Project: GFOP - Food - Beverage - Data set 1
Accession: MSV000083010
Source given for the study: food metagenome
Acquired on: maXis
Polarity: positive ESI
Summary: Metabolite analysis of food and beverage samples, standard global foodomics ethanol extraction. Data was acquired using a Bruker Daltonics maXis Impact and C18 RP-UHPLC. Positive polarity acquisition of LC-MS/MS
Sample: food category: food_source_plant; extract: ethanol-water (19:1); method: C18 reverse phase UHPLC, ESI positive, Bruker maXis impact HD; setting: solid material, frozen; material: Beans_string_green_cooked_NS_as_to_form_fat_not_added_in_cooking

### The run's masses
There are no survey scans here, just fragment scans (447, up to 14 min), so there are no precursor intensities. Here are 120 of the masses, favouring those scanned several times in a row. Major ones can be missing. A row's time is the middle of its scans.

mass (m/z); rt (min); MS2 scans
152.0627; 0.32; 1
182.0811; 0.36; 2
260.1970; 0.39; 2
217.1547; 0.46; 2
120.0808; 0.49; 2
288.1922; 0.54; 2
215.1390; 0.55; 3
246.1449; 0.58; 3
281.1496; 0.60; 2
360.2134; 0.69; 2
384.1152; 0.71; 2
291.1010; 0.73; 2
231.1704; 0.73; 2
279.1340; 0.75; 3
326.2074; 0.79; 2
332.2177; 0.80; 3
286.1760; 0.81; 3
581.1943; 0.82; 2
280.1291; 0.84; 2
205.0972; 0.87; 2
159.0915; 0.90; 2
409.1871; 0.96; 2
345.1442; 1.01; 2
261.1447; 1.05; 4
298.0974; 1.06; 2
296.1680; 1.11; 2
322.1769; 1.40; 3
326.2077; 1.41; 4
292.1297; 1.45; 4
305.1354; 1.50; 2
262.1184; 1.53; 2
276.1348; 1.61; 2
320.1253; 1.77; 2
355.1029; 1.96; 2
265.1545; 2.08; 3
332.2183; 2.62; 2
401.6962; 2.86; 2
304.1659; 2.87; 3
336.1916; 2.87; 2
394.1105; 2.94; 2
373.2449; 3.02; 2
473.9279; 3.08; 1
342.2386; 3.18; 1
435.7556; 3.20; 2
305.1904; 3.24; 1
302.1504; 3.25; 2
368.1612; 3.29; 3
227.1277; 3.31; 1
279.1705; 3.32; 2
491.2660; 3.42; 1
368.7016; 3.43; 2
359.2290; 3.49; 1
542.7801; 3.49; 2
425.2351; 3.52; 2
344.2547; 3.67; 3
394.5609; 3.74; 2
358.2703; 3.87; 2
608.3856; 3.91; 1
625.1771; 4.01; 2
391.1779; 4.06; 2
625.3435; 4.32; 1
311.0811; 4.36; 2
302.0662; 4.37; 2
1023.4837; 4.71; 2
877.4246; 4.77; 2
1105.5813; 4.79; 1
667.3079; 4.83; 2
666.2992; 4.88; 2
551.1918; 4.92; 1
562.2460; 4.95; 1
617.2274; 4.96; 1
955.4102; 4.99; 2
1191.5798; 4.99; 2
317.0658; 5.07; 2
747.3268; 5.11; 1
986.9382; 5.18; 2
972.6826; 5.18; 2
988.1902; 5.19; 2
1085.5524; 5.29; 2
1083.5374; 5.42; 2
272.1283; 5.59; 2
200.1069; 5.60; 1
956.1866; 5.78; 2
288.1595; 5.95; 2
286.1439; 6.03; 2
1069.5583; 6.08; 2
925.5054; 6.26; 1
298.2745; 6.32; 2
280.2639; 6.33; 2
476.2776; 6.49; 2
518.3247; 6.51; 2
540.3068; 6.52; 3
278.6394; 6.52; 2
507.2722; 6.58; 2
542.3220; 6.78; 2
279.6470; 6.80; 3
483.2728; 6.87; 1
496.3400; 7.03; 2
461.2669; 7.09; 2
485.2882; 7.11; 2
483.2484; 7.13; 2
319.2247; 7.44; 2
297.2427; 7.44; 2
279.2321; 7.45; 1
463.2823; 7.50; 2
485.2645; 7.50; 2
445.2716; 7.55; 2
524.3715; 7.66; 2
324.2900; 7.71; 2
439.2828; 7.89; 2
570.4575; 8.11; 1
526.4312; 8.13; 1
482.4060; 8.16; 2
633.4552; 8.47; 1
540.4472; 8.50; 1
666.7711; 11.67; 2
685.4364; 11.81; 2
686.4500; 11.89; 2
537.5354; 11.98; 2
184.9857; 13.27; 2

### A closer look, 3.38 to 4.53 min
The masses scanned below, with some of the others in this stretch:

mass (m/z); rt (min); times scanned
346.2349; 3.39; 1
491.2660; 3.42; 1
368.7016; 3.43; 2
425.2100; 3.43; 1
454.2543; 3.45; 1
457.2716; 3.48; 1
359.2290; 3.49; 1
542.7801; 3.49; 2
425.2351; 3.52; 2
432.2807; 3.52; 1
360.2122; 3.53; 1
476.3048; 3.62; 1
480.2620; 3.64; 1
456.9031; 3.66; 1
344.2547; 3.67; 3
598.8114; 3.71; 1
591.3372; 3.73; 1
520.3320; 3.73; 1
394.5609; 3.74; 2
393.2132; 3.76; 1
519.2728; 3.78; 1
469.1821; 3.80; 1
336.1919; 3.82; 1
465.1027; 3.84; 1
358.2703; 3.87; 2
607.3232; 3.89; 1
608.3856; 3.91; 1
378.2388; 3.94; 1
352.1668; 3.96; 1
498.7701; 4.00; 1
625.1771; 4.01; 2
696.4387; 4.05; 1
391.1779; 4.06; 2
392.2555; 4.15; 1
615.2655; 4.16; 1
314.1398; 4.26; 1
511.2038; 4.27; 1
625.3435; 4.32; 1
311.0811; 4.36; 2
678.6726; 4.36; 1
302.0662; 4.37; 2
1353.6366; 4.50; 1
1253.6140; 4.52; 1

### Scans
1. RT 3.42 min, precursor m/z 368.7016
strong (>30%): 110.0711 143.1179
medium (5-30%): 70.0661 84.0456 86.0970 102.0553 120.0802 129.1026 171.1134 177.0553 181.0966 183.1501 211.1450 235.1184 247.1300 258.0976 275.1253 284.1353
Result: Low-mass fragments fit 143.1179 C7H15N2O+, 129.1026 C6H13N2O+, 110.0711 C5H8N3+, 102.0553 C4H8NO2+, 86.0970 C5H12N+. Possible markers: 110.0711 (histidine immonium), 86.0970 (leucine or isoleucine immonium). No formula scored well. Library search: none.

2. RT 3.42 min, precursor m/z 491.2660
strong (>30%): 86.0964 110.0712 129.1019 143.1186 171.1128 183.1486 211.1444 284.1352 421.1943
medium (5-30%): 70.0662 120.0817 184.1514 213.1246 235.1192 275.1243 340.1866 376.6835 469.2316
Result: Low-mass fragments fit 171.1128 C8H15N2O2+, 129.1019 C6H13N2O+, 110.0712 C5H8N3+, 86.0964 C5H12N+. Possible markers: 110.0712 (histidine immonium), 86.0964 (leucine or isoleucine immonium). No formula scored well. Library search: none.

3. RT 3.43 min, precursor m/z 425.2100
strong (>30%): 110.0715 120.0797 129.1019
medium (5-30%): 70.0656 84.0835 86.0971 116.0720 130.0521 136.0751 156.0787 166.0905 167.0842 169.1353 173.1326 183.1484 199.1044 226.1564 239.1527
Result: Low-mass fragments fit 173.1326 C13H17+, 129.1019 C6H13N2O+, 110.0715 C5H8N3+, 70.0656 C4H8N+. Possible markers: 110.0715 (histidine immonium). No formula scored well. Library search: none.

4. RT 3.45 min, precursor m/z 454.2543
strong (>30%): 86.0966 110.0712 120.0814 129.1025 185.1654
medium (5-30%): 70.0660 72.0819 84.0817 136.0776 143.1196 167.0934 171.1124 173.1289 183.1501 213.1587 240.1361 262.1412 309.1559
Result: Low-mass fragments fit 173.1289 C8H17N2O2+, 167.0934 C7H11N4O+, 129.1025 C6H13N2O+, 120.0814 C8H10N+, 110.0712 C5H8N3+, 86.0966 C5H12N+. Possible markers: 120.0814 (phenylalanine immonium), 110.0712 (histidine immonium), 86.0966 (leucine or isoleucine immonium). No formula scored well. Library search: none.

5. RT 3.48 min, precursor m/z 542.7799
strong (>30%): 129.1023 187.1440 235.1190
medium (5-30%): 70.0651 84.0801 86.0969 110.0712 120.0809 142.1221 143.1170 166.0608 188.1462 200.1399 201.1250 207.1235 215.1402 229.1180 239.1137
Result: Low-mass fragments fit 166.0608 C7H8N3O2+, 129.1023 C6H13N2O+, 120.0809 C8H10N+, 110.0712 C5H8N3+, 86.0969 C5H12N+, 70.0651 C4H8N+. Possible markers: 120.0809 (phenylalanine immonium), 110.0712 (histidine immonium), 86.0969 (leucine or isoleucine immonium). No formula scored well. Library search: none.

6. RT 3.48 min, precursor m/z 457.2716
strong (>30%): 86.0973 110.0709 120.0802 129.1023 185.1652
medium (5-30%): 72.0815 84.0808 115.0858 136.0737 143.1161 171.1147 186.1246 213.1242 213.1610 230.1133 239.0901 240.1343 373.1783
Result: Low-mass fragments fit 129.1023 C6H13N2O+, 110.0709 C5H8N3+, 84.0808 C5H10N+. Possible markers: 110.0709 (histidine immonium), 84.0808 (lysine or pipecolate immonium). No formula scored well. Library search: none.

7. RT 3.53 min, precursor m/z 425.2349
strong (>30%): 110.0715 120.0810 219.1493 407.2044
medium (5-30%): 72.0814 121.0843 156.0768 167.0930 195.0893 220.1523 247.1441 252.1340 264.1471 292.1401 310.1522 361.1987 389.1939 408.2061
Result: Low-mass fragments fit 167.0930 C7H11N4O+, 156.0768 C6H10N3O2+, 120.0810 C8H10N+, 110.0715 C5H8N3+. Possible markers: 120.0810 (phenylalanine immonium), 110.0715 (histidine immonium). No formula scored well. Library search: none.

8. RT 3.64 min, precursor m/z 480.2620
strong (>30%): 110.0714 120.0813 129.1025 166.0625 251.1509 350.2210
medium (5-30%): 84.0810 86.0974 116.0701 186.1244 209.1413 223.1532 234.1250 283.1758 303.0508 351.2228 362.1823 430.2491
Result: Low-mass fragments fit 129.1025 C6H13N2O+, 120.0813 C8H10N+, 110.0714 C5H8N3+, 84.0810 C5H10N+. Possible markers: 120.0813 (phenylalanine immonium), 110.0714 (histidine immonium), 84.0810 (lysine or pipecolate immonium). No formula scored well. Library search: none.

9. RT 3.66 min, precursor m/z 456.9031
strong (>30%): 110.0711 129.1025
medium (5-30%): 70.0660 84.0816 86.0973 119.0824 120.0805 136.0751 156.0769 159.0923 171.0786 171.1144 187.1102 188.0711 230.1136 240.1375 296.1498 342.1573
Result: Low-mass fragments fit 159.0923 C10H11N2+, 156.0769 C6H10N3O2+, 129.1025 C6H13N2O+, 120.0805 C8H10N+, 110.0711 C5H8N3+. Possible markers: 110.0711 (histidine immonium). No formula scored well. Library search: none.

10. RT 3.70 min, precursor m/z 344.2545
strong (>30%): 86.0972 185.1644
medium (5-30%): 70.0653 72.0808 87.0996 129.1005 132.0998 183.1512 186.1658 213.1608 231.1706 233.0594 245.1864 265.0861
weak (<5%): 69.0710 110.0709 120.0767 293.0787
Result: Ion C17H34N3O4+, likely [M+H]+ of C17H33N3O4; structure open. (p = 0.97). Likely class: Polypeptides.
Fragment ions:
- 70.0653: C4H8N+
- 72.0808: C4H10N+
- 86.0972: C5H12N+
- 110.0709: C5H8N3+
- 120.0767: C3H10N3O2+
- 185.1644: C10H21N2O+
- 213.1608: C11H21N2O2+
- 231.1706: C11H23N2O3+
- 245.1864: C12H25N2O3+ loss of C5H9NO
Structure candidates for C17H33N3O4 [M+H]+, most likely first:
- 0.06 Val-Ile-Ile, CCC(C)C(NC(=O)C(NC(=O)C(N)C(C)C)C(C)CC)C(=O)O
- 0.04 Val-Ile-Leu, CCC(C)C(NC(=O)C(N)C(C)C)C(=O)NC(CC(C)C)C(=O)O
- 0.03 Val-Leu-Ile, CCC(C)C(NC(=O)C(CC(C)C)NC(=O)C(N)C(C)C)C(=O)O
- 0.87 other

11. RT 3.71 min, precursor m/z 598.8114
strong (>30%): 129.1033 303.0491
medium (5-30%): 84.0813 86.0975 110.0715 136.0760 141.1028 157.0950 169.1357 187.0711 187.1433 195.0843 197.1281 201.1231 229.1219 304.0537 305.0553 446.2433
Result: Low-mass fragments fit 141.1028 C7H13N2O+, 136.0760 C8H10NO+, 110.0715 C5H8N3+, 84.0813 C5H10N+. No formula scored well. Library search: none.

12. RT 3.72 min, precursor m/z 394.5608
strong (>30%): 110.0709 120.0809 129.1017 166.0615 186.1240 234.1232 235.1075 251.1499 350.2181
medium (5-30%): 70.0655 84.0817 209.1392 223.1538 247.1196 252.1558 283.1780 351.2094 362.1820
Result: Low-mass fragments fit 120.0809 C8H10N+, 110.0709 C5H8N3+, 70.0655 C4H8N+. Possible markers: 120.0809 (phenylalanine immonium), 110.0709 (histidine immonium). No formula scored well. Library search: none.

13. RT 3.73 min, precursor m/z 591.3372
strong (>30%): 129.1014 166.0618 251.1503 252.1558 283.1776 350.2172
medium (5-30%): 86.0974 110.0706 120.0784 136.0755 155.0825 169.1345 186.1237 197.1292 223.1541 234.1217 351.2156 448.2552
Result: Low-mass fragments fit 136.0755 C8H10NO+. Possible markers: 136.0755 (tyrosine immonium). No formula scored well. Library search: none.

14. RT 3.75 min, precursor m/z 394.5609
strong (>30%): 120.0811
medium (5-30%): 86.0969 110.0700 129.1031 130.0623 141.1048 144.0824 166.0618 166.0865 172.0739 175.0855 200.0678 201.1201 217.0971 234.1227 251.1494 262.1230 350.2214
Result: Low-mass fragments fit 166.0865 C9H12NO2+, 120.0811 C8H10N+, 86.0969 C5H12N+. Possible markers: 120.0811 (phenylalanine immonium). No formula scored well. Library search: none.

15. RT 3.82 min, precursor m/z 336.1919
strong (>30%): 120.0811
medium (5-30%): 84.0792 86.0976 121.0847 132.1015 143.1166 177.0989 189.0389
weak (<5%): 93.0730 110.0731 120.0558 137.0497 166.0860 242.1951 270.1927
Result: Ion C17H26N3O4+, likely [M+H]+ of C17H25N3O4; structure open. (p = 0.91).
Fragment ions:
- 120.0558: C6H6N3+
- 120.0811: C8H10N+
- 132.1015: C6H14NO2+
Structure candidates for C17H25N3O4 [M+H]+, most likely first:
- 0.20 Gly-Phe-Leu, CC(C)CC(NC(=O)C(Cc1ccccc1)NC(=O)CN)C(=O)O
- 0.06 Gly-Phe-Ile, CCC(C)C(NC(=O)C(Cc1ccccc1)NC(=O)CN)C(=O)O
- 0.03 Phe-Gly-Leu, CC(C)CC(NC(=O)CNC(=O)C(N)Cc1ccccc1)C(=O)O
- 0.71 other

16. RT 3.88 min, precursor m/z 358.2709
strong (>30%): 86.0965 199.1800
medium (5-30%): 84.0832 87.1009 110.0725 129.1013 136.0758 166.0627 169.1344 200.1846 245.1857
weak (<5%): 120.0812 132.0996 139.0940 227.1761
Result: Ion C18H36N3O4+, likely [M+H]+ of C18H35N3O4; structure open. (p = 0.95).
Fragment ions:
- 86.0965: C5H12N+
- 120.0812: C8H10N+
- 136.0758: C8H10NO+
- 169.1344: C9H17N2O+
- 199.1800: C11H23N2O+
- 227.1761: C12H23N2O2+
- 245.1857: C12H25N2O3+
Structure candidates for C18H35N3O4 [M+H]+, most likely first:
- 0.15 Leu-leu-leu, CC(C)CC(N)C(=O)NC(CC(C)C)C(=O)NC(CC(C)C)C(=O)O
- 0.04 Ile-Ile-Ile, CCC(C)C(N)C(=O)NC(C(=O)NC(C(=O)O)C(C)CC)C(C)CC
- 0.81 other

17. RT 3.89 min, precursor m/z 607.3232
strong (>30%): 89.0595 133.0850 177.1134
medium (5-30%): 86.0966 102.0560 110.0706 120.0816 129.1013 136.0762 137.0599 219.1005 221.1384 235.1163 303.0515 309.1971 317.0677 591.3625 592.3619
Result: Low-mass fragments fit 137.0599 C8H9O2+, 136.0762 C8H10NO+, 89.0595 C4H9O2+, 86.0966 C5H12N+. Possible markers: 89.0595 (polyethylene glycol unit). No formula scored well. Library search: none.

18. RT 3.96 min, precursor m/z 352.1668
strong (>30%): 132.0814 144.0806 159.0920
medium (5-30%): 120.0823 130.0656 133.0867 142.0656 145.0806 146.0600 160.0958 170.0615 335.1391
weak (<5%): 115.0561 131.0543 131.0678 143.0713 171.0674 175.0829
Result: Putatively Trp-Phe (C20H21N3O3, [M+H]+): NC(Cc1c[nH]c2ccccc12)C(=O)NC(Cc1ccccc1)C(=O)O. (Organic acids and derivatives / Carboxylic acids and derivatives).
Fragment ions:
- 130.0656: C9H8N+ indolylmethyl (quinolinium)
- 132.0814: C9H10N+ (piece *Cc1c[nH]c2ccccc12)
- 142.0656: C10H8N+
- 144.0806: C10H10N+
- 146.0600: C9H8NO+
- 159.0920: C10H11N2+ tryptophan immonium
- 335.1391: C20H19N2O3+ loss of NH3

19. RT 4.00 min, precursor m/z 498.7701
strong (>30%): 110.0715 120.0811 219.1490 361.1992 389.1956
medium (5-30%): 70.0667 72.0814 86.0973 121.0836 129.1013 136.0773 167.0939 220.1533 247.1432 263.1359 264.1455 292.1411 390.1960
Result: Low-mass fragments fit 120.0811 C8H10N+, 110.0715 C5H8N3+, 72.0814 C4H10N+. Possible markers: 120.0811 (phenylalanine immonium), 110.0715 (histidine immonium). No formula scored well. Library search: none.

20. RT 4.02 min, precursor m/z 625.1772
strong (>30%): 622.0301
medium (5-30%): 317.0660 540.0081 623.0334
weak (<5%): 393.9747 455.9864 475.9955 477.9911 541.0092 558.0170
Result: Composition C28H33O16+; not identified further. Some main peaks are unassigned, so the spectrum may be mixed.

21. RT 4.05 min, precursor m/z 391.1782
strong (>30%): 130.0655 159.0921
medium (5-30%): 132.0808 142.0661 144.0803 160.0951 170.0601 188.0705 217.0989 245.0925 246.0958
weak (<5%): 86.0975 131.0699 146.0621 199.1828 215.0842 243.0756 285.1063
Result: H-trp-trp-oh, C22H22N4O3, [M+H]+, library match (level 2). SMILES NC(Cc1c[nH]c2ccccc12)C(=O)NC(Cc1c[nH]c2ccccc12)C(=O)O. Class: Organic acids and derivatives > Carboxylic acids and derivatives.
Fragment ions:
- 130.0655: C9H8N+ indolylmethyl (quinolinium)
- 132.0808: C9H10N+ (piece *Cc1c[nH]c2ccccc12)
- 142.0661: C10H8N+
- 144.0803: C10H10N+
- 159.0921: C10H11N2+ tryptophan immonium
- 170.0601: C11H8NO+
- 188.0705: C11H10NO2+ (piece *C(Cc1c[nH]c2ccccc12)C(=O)O)
- 245.0925: C13H13N2O3+

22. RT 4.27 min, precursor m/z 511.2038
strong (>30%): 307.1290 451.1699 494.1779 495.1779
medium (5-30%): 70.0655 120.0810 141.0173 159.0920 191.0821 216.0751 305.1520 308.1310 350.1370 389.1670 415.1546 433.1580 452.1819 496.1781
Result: Losses from the precursor: NH3 to 494.1779. Low-mass fragments fit 159.0920 C10H11N2+, 120.0810 C8H10N+, 70.0655 C4H8N+. No formula scored well. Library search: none.

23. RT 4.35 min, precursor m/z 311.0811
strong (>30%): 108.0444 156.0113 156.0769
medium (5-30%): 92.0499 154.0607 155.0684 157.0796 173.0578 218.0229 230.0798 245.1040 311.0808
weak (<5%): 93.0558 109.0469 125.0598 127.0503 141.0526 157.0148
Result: [M+H]+ of C12H14N4O4S, probably Sulfadimethoxine, COc1cc(NS(=O)(=O)c2ccc(N)cc2)nc(OC)n1. (p = 0.79). Likely class: Benzene and substituted derivatives.
Fragment ions:
- 92.0499: C6H6N+ (piece *c1ccc(N)cc1)
- 108.0444: C6H6NO+
- 154.0607: C6H8N3O2+ (piece *Nc1cc(OC)nc(OC)n1)
- 156.0113: C6H6NO2S+ (piece *S(=O)(=O)c1ccc(N)cc1)
- 156.0769: C6H10N3O2+ (piece *Nc1cc(OC)nc(OC)n1)
- 218.0229: C6H8N3O4S+ (piece *S(=O)(=O)Nc1cc(OC)nc(OC)n1)
- 245.1040: C12H13N4O2+ loss of H2O2S
- 311.0808: precursor
Structure candidates for C12H14N4O4S [M+H]+, most likely first:
- 0.79 Sulfadimethoxine, COc1cc(NS(=O)(=O)c2ccc(N)cc2)nc(OC)n1
- 0.09 sulphamoprine, COc1cc(OC)nc(NS(=O)(=O)c2ccc(N)cc2)n1
- 0.05 Sulfadoxine, COc1ncnc(NS(=O)(=O)c2ccc(N)cc2)c1OC
- 0.07 other

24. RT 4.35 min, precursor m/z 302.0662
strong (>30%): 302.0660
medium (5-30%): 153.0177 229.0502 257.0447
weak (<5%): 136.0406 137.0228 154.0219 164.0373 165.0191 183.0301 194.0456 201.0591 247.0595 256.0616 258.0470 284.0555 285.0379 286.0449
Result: Ion C15H12NO6+, likely [M+H]+ of C15H11NO6; structure open. (p = 0.96).
Fragment ions:
- 137.0228: C7H5O3+
- 153.0177: C7H5O4+
- 165.0191: C8H5O4+
- 194.0456: C9H8NO4+
- 229.0502: C13H9O4+ loss of C2H3NO2
- 247.0595: C13H11O5+ loss of C2HNO
- 256.0616: C14H10NO4+ loss of CH2O2
- 257.0447: C14H9O5+ loss of CH3NO
- 284.0555: C15H10NO5+ loss of H2O
- 302.0660: precursor
Structure candidates for C15H11NO6 [M+H]+, most likely first:
- 0.30 3-amino-2-(3,4-dihydroxyphenyl)-5,7-dihydroxychromen-4-one, Nc1c(-c2ccc(O)c(O)c2)oc2cc(O)cc(O)c2c1=O
- 0.30 2-(3-amino-4-hydroxyphenyl)-3,5,7-trihydroxychromen-4-one, Nc1cc(-c2oc3cc(O)cc(O)c3c(=O)c2O)ccc1O
- 0.40 other

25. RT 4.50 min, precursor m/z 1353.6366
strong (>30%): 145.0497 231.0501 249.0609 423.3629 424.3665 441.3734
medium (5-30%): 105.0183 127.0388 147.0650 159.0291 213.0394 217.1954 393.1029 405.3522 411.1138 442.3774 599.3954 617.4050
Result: Ion formula probably C63H101O31+. (p = 0.83). Likely class: Prenol lipids.
Fragment ions:
- 105.0183: C3H5O4+
- 127.0388: C6H7O3+
- 145.0497: C6H9O4+
- 147.0650: C6H11O4+
- 159.0291: C6H7O5+
- 213.0394: C9H9O6+
- 217.1954: C16H25+
- 231.0501: C9H11O7+
- 249.0609: C9H13O8+
- 393.1029: C15H21O12+
- 405.3522: C30H45+
- 411.1138: C15H23O13+
- 423.3629: C30H47O+
- 441.3734: C30H49O2+

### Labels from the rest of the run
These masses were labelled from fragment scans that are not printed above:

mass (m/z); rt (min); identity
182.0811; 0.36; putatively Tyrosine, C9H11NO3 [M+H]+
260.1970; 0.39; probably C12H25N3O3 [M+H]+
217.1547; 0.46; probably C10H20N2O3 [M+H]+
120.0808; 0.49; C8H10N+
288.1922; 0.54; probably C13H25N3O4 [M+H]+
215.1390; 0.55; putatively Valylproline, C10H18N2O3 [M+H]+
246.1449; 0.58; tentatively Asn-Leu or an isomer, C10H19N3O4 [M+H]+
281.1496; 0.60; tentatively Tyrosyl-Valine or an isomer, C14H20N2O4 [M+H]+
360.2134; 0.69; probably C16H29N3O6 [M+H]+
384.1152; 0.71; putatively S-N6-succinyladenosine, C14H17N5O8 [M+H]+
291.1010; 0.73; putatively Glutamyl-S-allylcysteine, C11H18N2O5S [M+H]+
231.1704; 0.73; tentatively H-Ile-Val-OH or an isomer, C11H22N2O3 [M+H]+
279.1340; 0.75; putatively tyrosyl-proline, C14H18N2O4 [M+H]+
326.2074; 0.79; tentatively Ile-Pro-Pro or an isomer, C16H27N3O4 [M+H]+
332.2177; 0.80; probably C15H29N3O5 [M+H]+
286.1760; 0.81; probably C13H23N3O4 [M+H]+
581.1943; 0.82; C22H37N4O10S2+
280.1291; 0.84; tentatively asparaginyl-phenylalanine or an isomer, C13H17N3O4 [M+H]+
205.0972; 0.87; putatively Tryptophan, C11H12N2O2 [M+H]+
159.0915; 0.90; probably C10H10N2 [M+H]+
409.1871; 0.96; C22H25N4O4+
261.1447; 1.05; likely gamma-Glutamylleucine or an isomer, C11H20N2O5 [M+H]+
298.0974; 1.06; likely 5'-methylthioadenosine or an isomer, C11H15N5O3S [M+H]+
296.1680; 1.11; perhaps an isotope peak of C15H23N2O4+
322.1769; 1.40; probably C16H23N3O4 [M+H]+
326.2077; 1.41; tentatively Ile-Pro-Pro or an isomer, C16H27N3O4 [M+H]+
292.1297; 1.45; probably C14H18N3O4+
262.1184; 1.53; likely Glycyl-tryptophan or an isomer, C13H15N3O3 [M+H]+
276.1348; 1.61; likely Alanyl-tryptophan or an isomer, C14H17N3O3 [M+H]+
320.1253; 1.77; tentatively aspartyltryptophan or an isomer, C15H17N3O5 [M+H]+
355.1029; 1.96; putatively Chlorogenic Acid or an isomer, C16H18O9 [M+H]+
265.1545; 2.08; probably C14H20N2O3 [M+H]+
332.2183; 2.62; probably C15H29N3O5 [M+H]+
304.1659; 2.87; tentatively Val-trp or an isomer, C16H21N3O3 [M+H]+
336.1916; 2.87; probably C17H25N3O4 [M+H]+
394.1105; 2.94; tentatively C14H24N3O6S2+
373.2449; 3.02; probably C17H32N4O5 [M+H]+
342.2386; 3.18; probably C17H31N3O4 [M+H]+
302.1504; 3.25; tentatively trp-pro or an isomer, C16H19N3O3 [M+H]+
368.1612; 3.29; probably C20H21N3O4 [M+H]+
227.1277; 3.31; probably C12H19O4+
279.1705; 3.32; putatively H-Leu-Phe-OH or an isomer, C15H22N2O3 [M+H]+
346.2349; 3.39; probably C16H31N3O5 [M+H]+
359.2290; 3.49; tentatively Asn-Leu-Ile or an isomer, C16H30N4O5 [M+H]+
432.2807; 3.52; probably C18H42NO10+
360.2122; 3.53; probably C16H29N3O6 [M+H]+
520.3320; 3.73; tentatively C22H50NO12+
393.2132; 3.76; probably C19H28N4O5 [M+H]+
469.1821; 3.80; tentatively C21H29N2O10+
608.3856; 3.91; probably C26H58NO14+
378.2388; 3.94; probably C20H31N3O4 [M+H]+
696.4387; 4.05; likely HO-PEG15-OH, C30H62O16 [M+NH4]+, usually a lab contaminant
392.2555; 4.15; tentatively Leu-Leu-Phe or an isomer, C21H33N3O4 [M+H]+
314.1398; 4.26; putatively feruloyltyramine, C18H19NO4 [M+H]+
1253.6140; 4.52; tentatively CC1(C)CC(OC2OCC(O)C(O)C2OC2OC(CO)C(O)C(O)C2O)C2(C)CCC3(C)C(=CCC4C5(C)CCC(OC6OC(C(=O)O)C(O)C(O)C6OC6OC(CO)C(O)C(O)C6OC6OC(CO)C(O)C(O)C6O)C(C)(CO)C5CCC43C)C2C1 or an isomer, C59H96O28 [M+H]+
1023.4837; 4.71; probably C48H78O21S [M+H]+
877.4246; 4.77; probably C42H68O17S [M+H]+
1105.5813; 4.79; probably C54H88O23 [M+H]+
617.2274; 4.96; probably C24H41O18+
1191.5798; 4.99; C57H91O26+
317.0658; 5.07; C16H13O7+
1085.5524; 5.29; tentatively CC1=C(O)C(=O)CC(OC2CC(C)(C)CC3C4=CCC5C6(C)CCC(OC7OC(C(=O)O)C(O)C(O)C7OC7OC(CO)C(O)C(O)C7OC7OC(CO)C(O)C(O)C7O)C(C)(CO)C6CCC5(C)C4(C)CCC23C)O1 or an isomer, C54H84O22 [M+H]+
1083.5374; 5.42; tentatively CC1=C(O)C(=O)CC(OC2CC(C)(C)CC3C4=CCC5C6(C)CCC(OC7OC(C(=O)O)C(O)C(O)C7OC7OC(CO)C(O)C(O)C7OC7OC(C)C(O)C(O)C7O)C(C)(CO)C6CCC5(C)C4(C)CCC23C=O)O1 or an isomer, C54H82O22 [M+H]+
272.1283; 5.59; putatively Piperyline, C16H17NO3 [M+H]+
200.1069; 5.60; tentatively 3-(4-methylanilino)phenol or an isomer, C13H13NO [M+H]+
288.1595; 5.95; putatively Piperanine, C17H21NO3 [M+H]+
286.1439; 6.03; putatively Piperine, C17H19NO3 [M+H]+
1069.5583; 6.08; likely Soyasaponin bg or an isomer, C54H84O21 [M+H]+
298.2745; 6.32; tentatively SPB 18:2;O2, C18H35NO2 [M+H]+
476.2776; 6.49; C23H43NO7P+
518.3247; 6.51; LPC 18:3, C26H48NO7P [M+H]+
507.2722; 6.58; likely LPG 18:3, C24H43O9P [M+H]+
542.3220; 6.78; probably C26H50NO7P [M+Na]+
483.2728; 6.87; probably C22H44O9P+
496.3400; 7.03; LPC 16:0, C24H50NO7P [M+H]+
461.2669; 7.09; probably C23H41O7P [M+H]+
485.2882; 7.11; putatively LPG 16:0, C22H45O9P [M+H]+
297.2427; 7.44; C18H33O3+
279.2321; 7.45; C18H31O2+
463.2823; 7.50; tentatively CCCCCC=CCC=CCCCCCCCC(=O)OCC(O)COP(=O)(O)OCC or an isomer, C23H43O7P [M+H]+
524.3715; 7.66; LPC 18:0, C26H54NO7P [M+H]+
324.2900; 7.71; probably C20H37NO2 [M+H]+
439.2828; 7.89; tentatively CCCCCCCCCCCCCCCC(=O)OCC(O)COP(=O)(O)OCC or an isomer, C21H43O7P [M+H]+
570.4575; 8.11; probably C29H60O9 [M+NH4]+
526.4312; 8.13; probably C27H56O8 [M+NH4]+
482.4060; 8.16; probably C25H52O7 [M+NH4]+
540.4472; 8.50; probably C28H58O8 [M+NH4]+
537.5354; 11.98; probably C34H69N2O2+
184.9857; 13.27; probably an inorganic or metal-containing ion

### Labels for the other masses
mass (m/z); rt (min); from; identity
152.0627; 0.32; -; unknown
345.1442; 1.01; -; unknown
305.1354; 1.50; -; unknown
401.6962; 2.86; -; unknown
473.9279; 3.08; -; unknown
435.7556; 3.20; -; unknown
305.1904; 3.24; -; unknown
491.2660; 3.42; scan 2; unknown
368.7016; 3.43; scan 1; unknown
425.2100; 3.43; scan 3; unknown
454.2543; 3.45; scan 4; unknown
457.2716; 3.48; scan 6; unknown
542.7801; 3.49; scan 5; unknown
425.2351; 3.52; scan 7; unknown
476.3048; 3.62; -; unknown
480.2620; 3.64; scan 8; unknown
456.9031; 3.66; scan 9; unknown
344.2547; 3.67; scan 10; probably C17H33N3O4 [M+H]+
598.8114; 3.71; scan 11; unknown
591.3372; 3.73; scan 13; unknown
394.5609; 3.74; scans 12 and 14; unknown
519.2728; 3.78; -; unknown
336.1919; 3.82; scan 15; probably C17H25N3O4 [M+H]+
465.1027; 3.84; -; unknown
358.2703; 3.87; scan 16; probably C18H35N3O4 [M+H]+
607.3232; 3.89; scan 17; unknown
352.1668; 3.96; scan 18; putatively Trp-Phe, C20H21N3O3 [M+H]+
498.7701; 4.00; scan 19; unknown
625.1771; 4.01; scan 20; probably C28H33O16+ (the spectrum may be mixed)
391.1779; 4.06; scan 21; putatively H-trp-trp-oh, C22H22N4O3 [M+H]+
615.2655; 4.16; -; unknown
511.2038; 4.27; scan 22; unknown
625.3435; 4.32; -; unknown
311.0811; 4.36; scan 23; likely Sulfadimethoxine, C12H14N4O4S [M+H]+, often an added standard
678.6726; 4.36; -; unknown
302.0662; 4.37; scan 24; probably C15H11NO6 [M+H]+
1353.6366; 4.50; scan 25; tentatively C63H101O31+
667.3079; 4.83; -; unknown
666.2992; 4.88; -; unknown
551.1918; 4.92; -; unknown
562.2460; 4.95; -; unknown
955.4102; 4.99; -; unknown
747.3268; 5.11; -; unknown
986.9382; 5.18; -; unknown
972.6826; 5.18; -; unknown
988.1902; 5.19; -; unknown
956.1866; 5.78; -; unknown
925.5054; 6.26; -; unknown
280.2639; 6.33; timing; probably [M+H-H2O]+ of the molecule that gives 298.2745 (tentatively SPB 18:2;O2)
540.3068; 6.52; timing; probably [M+Na]+ of the molecule that gives 518.3247 (LPC 18:3)
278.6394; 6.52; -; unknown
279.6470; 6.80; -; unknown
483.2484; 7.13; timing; probably [M+Na]+ of the molecule that gives 461.2669 (C23H41O7P)
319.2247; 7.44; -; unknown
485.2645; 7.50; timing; probably [M+Na]+ of the molecule that gives 463.2823 (tentatively CCCCCC=CCC=CCCCCCCCC(=O)OCC(O)COP(=O)(O)OCC or an isomer)
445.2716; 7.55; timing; probably [M+H-H2O]+ of the molecule that gives 463.2823 (tentatively CCCCCC=CCC=CCCCCCCCC(=O)OCC(O)COP(=O)(O)OCC or an isomer)
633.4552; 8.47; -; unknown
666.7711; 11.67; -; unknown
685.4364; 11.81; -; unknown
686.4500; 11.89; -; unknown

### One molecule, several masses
- At 6.32 min, 2 masses probably come from one molecule, tentatively SPB 18:2;O2 (C18H35NO2): 298.2745 [M+H]+ and 280.2639 [M+H-H2O]+.
- At 6.51 min, 2 masses probably come from one molecule, LPC 18:3 (C26H48NO7P): 518.3247 [M+H]+ and 540.3068 [M+Na]+.
- At 7.09 min, 2 masses probably come from one molecule, C23H41O7P: 461.2669 [M+H]+ and 483.2484 [M+Na]+.
- At 7.50 min, 3 masses probably come from one molecule, tentatively CCCCCC=CCC=CCCCCCCCC(=O)OCC(O)COP(=O)(O)OCC or an isomer (C23H43O7P): 463.2823 [M+H]+, 485.2645 [M+Na]+ and 445.2716 [M+H-H2O]+.